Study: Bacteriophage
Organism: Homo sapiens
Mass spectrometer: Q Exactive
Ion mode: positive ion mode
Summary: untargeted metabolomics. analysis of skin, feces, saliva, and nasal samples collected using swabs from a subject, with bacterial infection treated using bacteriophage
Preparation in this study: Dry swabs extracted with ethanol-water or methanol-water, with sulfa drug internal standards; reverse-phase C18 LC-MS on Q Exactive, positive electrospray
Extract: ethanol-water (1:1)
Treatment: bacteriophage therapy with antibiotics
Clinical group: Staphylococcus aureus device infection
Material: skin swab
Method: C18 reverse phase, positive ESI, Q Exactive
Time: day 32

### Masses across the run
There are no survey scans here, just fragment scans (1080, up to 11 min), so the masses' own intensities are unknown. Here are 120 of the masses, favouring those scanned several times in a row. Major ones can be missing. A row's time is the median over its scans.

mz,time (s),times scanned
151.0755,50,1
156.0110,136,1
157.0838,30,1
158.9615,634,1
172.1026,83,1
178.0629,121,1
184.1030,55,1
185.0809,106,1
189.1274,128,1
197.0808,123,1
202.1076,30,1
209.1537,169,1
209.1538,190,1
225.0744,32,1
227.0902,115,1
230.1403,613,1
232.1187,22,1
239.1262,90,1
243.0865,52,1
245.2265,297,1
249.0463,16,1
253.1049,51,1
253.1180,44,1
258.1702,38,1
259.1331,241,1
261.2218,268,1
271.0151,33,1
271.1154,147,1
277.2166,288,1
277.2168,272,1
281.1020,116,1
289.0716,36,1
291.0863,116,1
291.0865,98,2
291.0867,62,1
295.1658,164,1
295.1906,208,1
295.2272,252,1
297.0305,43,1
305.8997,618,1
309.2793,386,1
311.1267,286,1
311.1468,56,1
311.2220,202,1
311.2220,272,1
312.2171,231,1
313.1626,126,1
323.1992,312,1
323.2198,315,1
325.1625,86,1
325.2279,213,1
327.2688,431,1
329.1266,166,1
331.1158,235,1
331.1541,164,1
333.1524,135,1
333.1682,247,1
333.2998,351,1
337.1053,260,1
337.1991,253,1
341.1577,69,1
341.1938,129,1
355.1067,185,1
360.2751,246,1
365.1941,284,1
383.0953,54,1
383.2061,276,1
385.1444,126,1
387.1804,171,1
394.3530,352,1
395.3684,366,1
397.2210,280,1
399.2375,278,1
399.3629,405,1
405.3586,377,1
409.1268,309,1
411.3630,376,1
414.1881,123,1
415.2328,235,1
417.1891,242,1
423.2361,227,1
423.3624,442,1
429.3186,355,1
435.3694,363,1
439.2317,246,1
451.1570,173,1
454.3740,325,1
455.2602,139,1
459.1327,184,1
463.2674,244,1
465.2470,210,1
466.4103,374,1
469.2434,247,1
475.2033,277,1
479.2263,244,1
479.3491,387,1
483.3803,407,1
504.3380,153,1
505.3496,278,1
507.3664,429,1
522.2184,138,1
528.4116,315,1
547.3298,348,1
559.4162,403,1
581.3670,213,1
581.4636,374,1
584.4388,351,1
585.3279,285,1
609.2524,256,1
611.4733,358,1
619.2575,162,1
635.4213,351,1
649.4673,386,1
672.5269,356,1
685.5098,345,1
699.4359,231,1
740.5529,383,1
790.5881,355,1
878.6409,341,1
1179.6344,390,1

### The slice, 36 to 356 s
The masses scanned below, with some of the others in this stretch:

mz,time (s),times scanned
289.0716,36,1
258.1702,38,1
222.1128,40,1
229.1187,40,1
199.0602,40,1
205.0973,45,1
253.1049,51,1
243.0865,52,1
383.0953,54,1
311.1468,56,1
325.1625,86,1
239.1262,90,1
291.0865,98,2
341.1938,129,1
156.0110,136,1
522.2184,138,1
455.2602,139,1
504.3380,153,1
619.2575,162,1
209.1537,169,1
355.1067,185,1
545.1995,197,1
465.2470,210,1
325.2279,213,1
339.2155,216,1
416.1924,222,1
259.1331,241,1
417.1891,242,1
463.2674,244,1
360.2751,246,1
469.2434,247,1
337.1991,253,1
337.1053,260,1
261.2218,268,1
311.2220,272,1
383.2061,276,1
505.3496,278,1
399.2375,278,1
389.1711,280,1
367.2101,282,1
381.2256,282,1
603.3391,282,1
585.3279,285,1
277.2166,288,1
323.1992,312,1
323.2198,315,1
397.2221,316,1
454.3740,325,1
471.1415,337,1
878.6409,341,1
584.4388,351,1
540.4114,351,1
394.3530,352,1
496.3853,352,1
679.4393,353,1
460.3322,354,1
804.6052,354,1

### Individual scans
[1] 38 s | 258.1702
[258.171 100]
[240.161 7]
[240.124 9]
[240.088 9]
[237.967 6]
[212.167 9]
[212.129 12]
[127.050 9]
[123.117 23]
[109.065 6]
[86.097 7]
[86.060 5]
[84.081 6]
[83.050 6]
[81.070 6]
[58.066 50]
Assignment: C13H24NO4+; most likely C13H23NO4 as [M+H]+. No structure assigned. Confidence 0.85.
Peak formulas, by exact mass: m/z 58.066 C3H8N+; m/z 81.070 C6H9+; m/z 83.050 C5H7O+; m/z 84.081 C5H10N+; m/z 86.060 C4H8NO+; m/z 86.097 C5H12N+; m/z 109.065 C7H9O+; m/z 123.117 C9H15+; m/z 212.129 C11H18NO3+ (loss of C2H6O); m/z 258.171 precursor

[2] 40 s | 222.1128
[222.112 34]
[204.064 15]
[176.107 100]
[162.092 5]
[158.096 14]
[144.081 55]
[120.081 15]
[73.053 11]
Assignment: Composition C12H16NO3+; not identified further. Confidence 1.00.
Candidates for C12H17NO4 [M+H-H2O]+, with the chance of each: CC(NC(Cc1ccccc1)C(=O)O)C(O)O 0.18; something else 0.82
Peak formulas, by exact mass: m/z 120.081 C8H10N+; m/z 144.081 C10H10N+ (loss of C2H6O3); m/z 158.096 C11H12N+ (loss of CH2O2 + H2O); m/z 162.092 C10H12NO+ (loss of C2H4O2); m/z 176.107 C11H14NO+ (loss of CH2O2); m/z 222.112 precursor

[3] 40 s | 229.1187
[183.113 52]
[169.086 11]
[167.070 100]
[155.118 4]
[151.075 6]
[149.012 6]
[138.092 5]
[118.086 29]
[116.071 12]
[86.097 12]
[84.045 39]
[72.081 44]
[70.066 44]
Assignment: C10H17N2O4+; most likely C10H16N2O4 as [M+H]+. No structure assigned. Confidence 0.95.
Peak formulas, by exact mass: m/z 70.066 C4H8N+; m/z 72.081 C4H10N+; m/z 84.045 C4H6NO+; m/z 86.097 C5H12N+; m/z 116.071 C5H10NO2+; m/z 118.086 C5H12NO2+; m/z 138.092 C8H12NO+ (loss of C2H5NO3); m/z 151.075 C9H11O2+ (loss of CH6N2O2); m/z 155.118 C8H15N2O+ (loss of C2H2O3); m/z 167.070 C9H11O3+ (loss of CH6N2O); m/z 169.086 C9H13O3+ (loss of CH4N2O); m/z 183.113 C9H15N2O2+ (loss of CH2O2)

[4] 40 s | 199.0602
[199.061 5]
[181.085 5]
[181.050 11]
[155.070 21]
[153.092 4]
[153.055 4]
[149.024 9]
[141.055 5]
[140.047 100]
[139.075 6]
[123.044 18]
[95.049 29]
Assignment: Tentative: Syringic acid (C9H10O5, [M+H]+), COc1cc(C(=O)O)cc(OC)c1O, or a close isomer.
Peak formulas, by exact mass: m/z 95.049 C6H7O+; m/z 123.044 C7H7O2+ (loss of C2H4O3); m/z 140.047 C7H8O3+•; m/z 149.024 C8H5O3+; m/z 155.070 C8H11O3+ (loss of CO2); m/z 181.050 C9H9O4+ (loss of H2O); m/z 199.061 precursor

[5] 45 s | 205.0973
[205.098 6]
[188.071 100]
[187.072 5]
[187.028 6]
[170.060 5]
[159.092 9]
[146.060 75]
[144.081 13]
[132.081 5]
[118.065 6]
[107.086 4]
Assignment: Putatively Tryptophan (C11H12N2O2, [M+H]+): NC(Cc1c[nH]c2ccccc12)C(=O)O Could also be O=C(O)CNCc1c[nH]c2ccccc12.
Peak formulas, by exact mass: m/z 118.065 C8H8N+ (loss of C3H5NO2); m/z 132.081 C9H10N+ (loss of C2H3NO2); m/z 144.081 C10H10N+ (loss of CH3NO2); m/z 146.060 C9H8NO+ (loss of C2H5NO); m/z 159.092 C10H11N2+ (loss of CH2O2); m/z 170.060 C11H8NO+ (loss of H2O + NH3); m/z 188.071 C11H10NO2+ (loss of NH3); m/z 205.098 precursor

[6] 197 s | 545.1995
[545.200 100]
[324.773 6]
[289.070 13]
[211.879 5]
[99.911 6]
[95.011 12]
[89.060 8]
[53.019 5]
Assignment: Best ion formula, uncertain: C26H34NaO11+. Confidence 0.79.
Peak formulas, by exact mass: m/z 89.060 C4H9O2+; m/z 95.011 C3H4NaO2+; m/z 289.070 C15H13O6+; m/z 545.200 precursor

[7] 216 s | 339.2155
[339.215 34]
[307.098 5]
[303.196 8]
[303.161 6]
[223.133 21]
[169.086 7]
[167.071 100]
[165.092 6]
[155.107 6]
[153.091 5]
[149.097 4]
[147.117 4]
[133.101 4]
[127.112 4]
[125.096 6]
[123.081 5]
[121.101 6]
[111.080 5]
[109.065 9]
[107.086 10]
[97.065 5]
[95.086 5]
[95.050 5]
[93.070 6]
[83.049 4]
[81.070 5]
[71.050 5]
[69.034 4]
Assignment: C19H31O5+; most likely C19H30O5 as [M+H]+. No structure assigned. Confidence 0.88.
Peak formulas, by exact mass: m/z 69.034 C4H5O+; m/z 71.050 C4H7O+; m/z 81.070 C6H9+; m/z 83.049 C5H7O+; m/z 93.070 C7H9+; m/z 95.050 C6H7O+; m/z 95.086 C7H11+; m/z 97.065 C6H9O+; m/z 107.086 C8H11+; m/z 109.065 C7H9O+; m/z 111.080 C7H11O+; m/z 121.101 C9H13+; m/z 123.081 C8H11O+; m/z 125.096 C8H13O+; m/z 127.112 C8H15O+; m/z 133.101 C10H13+; m/z 147.117 C11H15+; m/z 149.097 C10H13O+; m/z 153.091 C9H13O2+; m/z 155.107 C9H15O2+; m/z 165.092 C10H13O2+; m/z 167.071 C9H11O3+; m/z 169.086 C9H13O3+; m/z 223.133 C13H19O3+; m/z 303.196 C19H27O3+ (loss of 2 H2O); m/z 339.215 precursor

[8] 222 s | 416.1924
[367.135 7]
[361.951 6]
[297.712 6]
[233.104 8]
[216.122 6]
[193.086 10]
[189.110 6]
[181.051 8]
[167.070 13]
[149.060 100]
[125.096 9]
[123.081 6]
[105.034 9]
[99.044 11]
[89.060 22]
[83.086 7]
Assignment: C19H30NO9+; most likely C19H26O9 as [M+NH4]+. No structure assigned. This scan alone may not settle the call. Confidence 0.90.
Candidates for C19H26O9 [M+NH4]+, with the chance of each: O=C(CCC(=O)OCCOCCOC(=O)c1ccccc1)OCCOCCO (in silico) 0.19; something else 0.81
Peak formulas, by exact mass: m/z 83.086 C6H11+; m/z 89.060 C4H9O2+; m/z 99.044 C5H7O2+; m/z 105.034 C7H5O+; m/z 123.081 C8H11O+; m/z 125.096 C8H13O+; m/z 149.060 C9H9O2+; m/z 167.070 C9H11O3+; m/z 181.051 C9H9O4+; m/z 193.086 C11H13O3+

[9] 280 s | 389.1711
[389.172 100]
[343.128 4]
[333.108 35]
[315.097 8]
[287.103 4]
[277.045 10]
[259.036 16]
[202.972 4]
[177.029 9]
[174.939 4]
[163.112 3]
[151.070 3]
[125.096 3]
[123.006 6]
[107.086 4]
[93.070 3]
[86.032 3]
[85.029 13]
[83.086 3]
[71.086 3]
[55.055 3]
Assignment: C16H31NaO7P+; most likely C16H31O7P as [M+Na]+. No structure assigned. This scan alone may not settle the call. Confidence 0.71.
Peak formulas, by exact mass: m/z 55.055 C4H7+; m/z 71.086 C5H11+; m/z 83.086 C6H11+; m/z 85.029 C4H5O2+; m/z 93.070 C7H9+; m/z 107.086 C8H11+; m/z 123.006 C4H4NaO3+; m/z 125.096 C8H13O+; m/z 163.112 C11H15O+; m/z 177.029 C4H11NaO4P+; m/z 202.972 C4H5NaO6P+; m/z 277.045 C8H15NaO7P+; m/z 287.103 C11H21NaO5P+; m/z 315.097 C12H21NaO6P+ (loss of C4H10O); m/z 333.108 C12H23NaO7P+ (loss of C4H8); m/z 343.128 C14H25NaO6P+ (loss of C2H6O); m/z 389.172 precursor

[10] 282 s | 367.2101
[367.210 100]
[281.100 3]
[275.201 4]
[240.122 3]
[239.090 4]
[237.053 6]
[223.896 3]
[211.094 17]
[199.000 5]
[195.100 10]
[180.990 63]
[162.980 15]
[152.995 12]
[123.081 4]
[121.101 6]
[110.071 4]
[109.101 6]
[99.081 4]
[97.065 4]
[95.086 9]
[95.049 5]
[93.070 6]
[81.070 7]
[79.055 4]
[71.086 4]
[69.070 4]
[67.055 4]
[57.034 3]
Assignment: Best ion formula, uncertain: C18H32NaO6+.

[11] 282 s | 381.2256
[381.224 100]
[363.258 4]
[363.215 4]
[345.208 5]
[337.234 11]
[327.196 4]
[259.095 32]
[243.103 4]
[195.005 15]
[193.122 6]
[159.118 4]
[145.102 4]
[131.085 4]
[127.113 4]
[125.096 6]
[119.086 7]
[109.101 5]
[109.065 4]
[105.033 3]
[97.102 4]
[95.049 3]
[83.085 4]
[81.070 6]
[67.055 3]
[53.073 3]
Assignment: Best ion formula, uncertain: C19H34NaO6+. Another ion of the same compound would help confirm this.

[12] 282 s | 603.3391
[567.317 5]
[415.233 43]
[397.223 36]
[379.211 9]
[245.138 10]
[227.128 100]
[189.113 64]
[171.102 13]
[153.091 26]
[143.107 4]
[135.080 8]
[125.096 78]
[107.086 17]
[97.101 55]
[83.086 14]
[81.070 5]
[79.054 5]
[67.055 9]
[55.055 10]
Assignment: Best ion formula, uncertain: C30H51O12+.
Peak formulas, by exact mass: m/z 55.055 C4H7+; m/z 67.055 C5H7+; m/z 79.054 C6H7+; m/z 81.070 C6H9+; m/z 83.086 C6H11+; m/z 97.101 C7H13+; m/z 107.086 C8H11+; m/z 125.096 C8H13O+; m/z 135.080 C9H11O+; m/z 143.107 C8H15O2+; m/z 153.091 C9H13O2+; m/z 171.102 C9H15O3+; m/z 189.113 C9H17O4+; m/z 227.128 C12H19O4+; m/z 245.138 C12H21O5+; m/z 379.211 C21H31O6+; m/z 397.223 C21H33O7+; m/z 415.233 C21H35O8+; m/z 567.317 C30H47O10+ (loss of 2 H2O)

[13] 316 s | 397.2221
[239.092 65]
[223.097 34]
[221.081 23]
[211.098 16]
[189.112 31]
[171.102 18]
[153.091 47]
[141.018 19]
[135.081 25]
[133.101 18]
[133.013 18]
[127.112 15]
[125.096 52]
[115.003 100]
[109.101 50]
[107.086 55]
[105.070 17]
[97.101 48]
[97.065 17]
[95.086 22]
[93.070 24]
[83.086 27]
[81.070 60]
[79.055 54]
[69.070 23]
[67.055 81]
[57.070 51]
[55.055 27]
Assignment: Ranked ion formulas (unconfirmed): C21H33O7+, score 0.80. Under C21H33O7+: peaks explained: 239.092 C12H15O5+, 223.097 C12H15O4+, 221.081 C12H13O4+, 211.098 C11H15O4+, 189.112 C9H17O4+, 171.102 C9H15O3+, 153.091 C9H13O2+, 141.018 C6H5O4+, 135.081 C9H11O+, 133.101 C10H13+, 133.013 C4H5O5+, 127.112 C8H15O+, 125.096 C8H13O+, 115.003 C4H3O4+, 109.101 C8H13+, 107.086 C8H11+, 105.070 C8H9+, 97.101 C7H13+, 97.065 C6H9O+, 95.086 C7H11+, 93.070 C7H9+, 83.086 C6H11+, 81.070 C6H9+, 79.055 C6H7+, 69.070 C5H9+, 67.055 C5H7+, 57.070 C4H9+, 55.055 C4H7+.

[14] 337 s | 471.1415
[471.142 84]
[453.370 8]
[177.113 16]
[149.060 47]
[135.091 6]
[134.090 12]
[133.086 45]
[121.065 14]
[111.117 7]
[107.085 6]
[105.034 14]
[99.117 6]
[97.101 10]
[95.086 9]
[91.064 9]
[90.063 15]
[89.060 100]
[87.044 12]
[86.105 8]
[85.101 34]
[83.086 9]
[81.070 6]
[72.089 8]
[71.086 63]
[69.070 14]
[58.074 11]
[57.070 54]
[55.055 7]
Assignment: Ranked ion formulas (unconfirmed): C21H28O10P+, score 0.12; C26H24NaO7+, score 0.10. Small ions: 133.086 C6H13O3+, 121.065 C8H9O+, 111.117 C8H15+, 107.085 C8H11+, 99.117 C7H15+, 97.101 C7H13+, 95.086 C7H11+, 89.060 C4H9O2+, 87.044 C4H7O2+, 85.101 C6H13+, 83.086 C6H11+, 81.070 C6H9+, 71.086 C5H11+, 69.070 C5H9+, 57.070 C4H9+, 55.055 C4H7+.

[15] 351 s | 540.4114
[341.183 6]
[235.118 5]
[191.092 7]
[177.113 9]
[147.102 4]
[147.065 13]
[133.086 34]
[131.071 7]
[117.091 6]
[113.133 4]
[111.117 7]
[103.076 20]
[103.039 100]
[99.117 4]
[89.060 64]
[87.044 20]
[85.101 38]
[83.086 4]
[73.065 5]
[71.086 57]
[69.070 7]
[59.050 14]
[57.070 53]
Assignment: Tentatively CCCCCCCCCCCCCOCCOCCOCCOCCOCCOCCOCC(=O)O or a related isomer (C27H54O9, [M+NH4]+). Confidence 0.68. Likely class: Carboxylic acids and derivatives.
Peak formulas, by exact mass: m/z 57.070 C4H9+; m/z 59.050 C3H7O+; m/z 69.070 C5H9+; m/z 71.086 C5H11+; m/z 73.065 C4H9O+; m/z 83.086 C6H11+; m/z 85.101 C6H13+; m/z 87.044 C4H7O2+; m/z 89.060 C4H9O2+; m/z 99.117 C7H15+; m/z 103.039 C4H7O3+; m/z 103.076 C5H11O2+; m/z 111.117 C8H15+; m/z 113.133 C8H17+; m/z 117.091 C6H13O2+; m/z 131.071 C6H11O3+; m/z 133.086 C6H13O3+; m/z 147.065 C6H11O4+; m/z 147.102 C7H15O3+; m/z 177.113 C8H17O4+; m/z 191.092 C8H15O5+; m/z 235.118 C10H19O6+

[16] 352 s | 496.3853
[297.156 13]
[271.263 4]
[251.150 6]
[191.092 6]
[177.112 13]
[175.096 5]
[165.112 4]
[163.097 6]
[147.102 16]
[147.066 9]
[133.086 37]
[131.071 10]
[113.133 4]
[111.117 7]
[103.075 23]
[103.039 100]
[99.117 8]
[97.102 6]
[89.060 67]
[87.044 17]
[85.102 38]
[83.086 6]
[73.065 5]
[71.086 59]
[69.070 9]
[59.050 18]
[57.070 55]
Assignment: Tentatively CCCCCCCCCCCCCOCCOCCOCCOCCOCCOCC(=O)O or a related isomer (C25H50O8, [M+NH4]+). Confidence 0.60.
Peak formulas, by exact mass: m/z 57.070 C4H9+; m/z 59.050 C3H7O+; m/z 69.070 C5H9+; m/z 71.086 C5H11+; m/z 73.065 C4H9O+; m/z 83.086 C6H11+; m/z 85.102 C6H13+; m/z 87.044 C4H7O2+; m/z 89.060 C4H9O2+; m/z 97.102 C7H13+; m/z 99.117 C7H15+; m/z 103.039 C4H7O3+; m/z 103.075 C5H11O2+; m/z 111.117 C8H15+; m/z 113.133 C8H17+; m/z 131.071 C6H11O3+; m/z 133.086 C6H13O3+; m/z 147.066 C6H11O4+; m/z 147.102 C7H15O3+; m/z 163.097 C7H15O4+; m/z 165.112 C7H17O4+; m/z 175.096 C8H15O4+; m/z 177.112 C8H17O4+; m/z 191.092 C8H15O5+; m/z 251.150 C11H23O6+; m/z 271.263 C17H35O2+; m/z 297.156 C12H25O8+

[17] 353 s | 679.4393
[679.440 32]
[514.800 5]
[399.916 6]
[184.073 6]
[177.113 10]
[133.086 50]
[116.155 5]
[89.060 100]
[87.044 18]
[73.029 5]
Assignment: Best ion formula, uncertain: C33H68KO11+. Another ion of the same compound would help confirm this. Confidence 0.57.
Peak formulas, by exact mass: m/z 73.029 C3H5O2+; m/z 87.044 C4H7O2+; m/z 89.060 C4H9O2+; m/z 133.086 C6H13O3+; m/z 177.113 C8H17O4+; m/z 679.440 precursor

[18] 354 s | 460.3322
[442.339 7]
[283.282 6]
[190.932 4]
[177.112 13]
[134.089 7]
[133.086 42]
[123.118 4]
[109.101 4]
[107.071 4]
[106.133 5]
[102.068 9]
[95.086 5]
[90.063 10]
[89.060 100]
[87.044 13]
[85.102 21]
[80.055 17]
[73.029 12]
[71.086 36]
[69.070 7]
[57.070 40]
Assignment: Small ions: 133.086 C6H13O3+, 89.060 C4H9O2+, 87.044 C4H7O2+, 85.102 C6H13+, 73.029 C3H5O2+, 71.086 C5H11+, 69.070 C5H9+, 57.070 C4H9+.

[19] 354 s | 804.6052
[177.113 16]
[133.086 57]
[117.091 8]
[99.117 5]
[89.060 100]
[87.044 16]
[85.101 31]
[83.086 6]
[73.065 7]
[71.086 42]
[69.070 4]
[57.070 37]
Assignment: Tentatively CCCCCCCCCCCCCCOCCOCCOCCOCCOCCOCCOCCOCCOCCOCCOCCOCCOCCO or a related isomer (C40H82O14, [M+NH4]+). Confidence 0.52.
Peak formulas, by exact mass: m/z 57.070 C4H9+; m/z 69.070 C5H9+; m/z 71.086 C5H11+; m/z 73.065 C4H9O+; m/z 83.086 C6H11+; m/z 85.101 C6H13+; m/z 87.044 C4H7O2+; m/z 89.060 C4H9O2+; m/z 99.117 C7H15+; m/z 117.091 C6H13O2+; m/z 133.086 C6H13O3+; m/z 177.113 C8H17O4+

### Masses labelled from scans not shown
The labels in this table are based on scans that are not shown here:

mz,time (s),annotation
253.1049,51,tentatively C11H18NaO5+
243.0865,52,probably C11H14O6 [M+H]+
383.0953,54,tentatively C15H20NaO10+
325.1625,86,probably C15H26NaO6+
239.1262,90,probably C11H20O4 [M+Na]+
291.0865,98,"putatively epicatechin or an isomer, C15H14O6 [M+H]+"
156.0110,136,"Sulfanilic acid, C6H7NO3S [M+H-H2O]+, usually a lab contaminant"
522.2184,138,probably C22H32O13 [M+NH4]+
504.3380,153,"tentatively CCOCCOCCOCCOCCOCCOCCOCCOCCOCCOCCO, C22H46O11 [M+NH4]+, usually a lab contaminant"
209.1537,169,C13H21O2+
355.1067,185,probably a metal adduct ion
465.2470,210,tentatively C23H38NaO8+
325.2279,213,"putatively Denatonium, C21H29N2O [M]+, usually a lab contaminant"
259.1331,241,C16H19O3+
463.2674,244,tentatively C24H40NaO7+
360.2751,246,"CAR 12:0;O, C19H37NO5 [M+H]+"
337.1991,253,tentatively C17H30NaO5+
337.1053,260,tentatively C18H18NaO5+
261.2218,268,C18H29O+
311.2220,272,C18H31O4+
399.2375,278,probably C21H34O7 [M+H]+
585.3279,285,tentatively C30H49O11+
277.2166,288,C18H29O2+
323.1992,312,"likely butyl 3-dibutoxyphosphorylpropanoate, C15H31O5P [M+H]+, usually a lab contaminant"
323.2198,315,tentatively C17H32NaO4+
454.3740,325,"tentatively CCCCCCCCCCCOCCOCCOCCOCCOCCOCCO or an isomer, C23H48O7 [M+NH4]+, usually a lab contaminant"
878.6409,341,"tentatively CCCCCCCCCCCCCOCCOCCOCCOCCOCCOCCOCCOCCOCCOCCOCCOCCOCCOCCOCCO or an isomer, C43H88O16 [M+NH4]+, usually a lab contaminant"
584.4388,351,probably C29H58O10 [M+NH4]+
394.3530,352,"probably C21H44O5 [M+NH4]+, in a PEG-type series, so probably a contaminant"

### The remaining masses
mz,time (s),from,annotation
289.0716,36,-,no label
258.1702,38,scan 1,probably C13H23NO4 [M+H]+
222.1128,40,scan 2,C12H16NO3+
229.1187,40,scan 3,probably C10H16N2O4 [M+H]+
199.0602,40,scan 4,"tentatively Syringic acid or an isomer, C9H10O5 [M+H]+"
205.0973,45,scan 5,"putatively Tryptophan or an isomer, C11H12N2O2 [M+H]+"
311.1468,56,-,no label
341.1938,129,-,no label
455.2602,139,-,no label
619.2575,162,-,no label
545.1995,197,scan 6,tentatively C26H34NaO11+
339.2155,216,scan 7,probably C19H30O5 [M+H]+
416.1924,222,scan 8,probably C19H26O9 [M+NH4]+
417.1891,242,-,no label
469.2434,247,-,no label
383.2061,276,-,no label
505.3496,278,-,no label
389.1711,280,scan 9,probably C16H31O7P [M+Na]+
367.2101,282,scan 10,tentatively C18H32NaO6+
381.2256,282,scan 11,tentatively C19H34NaO6+
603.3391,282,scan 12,tentatively C30H51O12+
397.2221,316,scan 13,no label
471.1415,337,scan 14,no label
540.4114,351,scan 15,"tentatively CCCCCCCCCCCCCOCCOCCOCCOCCOCCOCCOCC(=O)O or an isomer, C27H54O9 [M+NH4]+, usually a lab contaminant"
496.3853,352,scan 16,"tentatively CCCCCCCCCCCCCOCCOCCOCCOCCOCCOCC(=O)O or an isomer, C25H50O8 [M+NH4]+, usually a lab contaminant"
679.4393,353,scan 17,tentatively C33H68KO11+
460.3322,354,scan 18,no label
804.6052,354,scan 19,"tentatively CCCCCCCCCCCCCCOCCOCCOCCOCCOCCOCCOCCOCCOCCOCCOCCOCCOCCO or an isomer, C40H82O14 [M+NH4]+, usually a lab contaminant"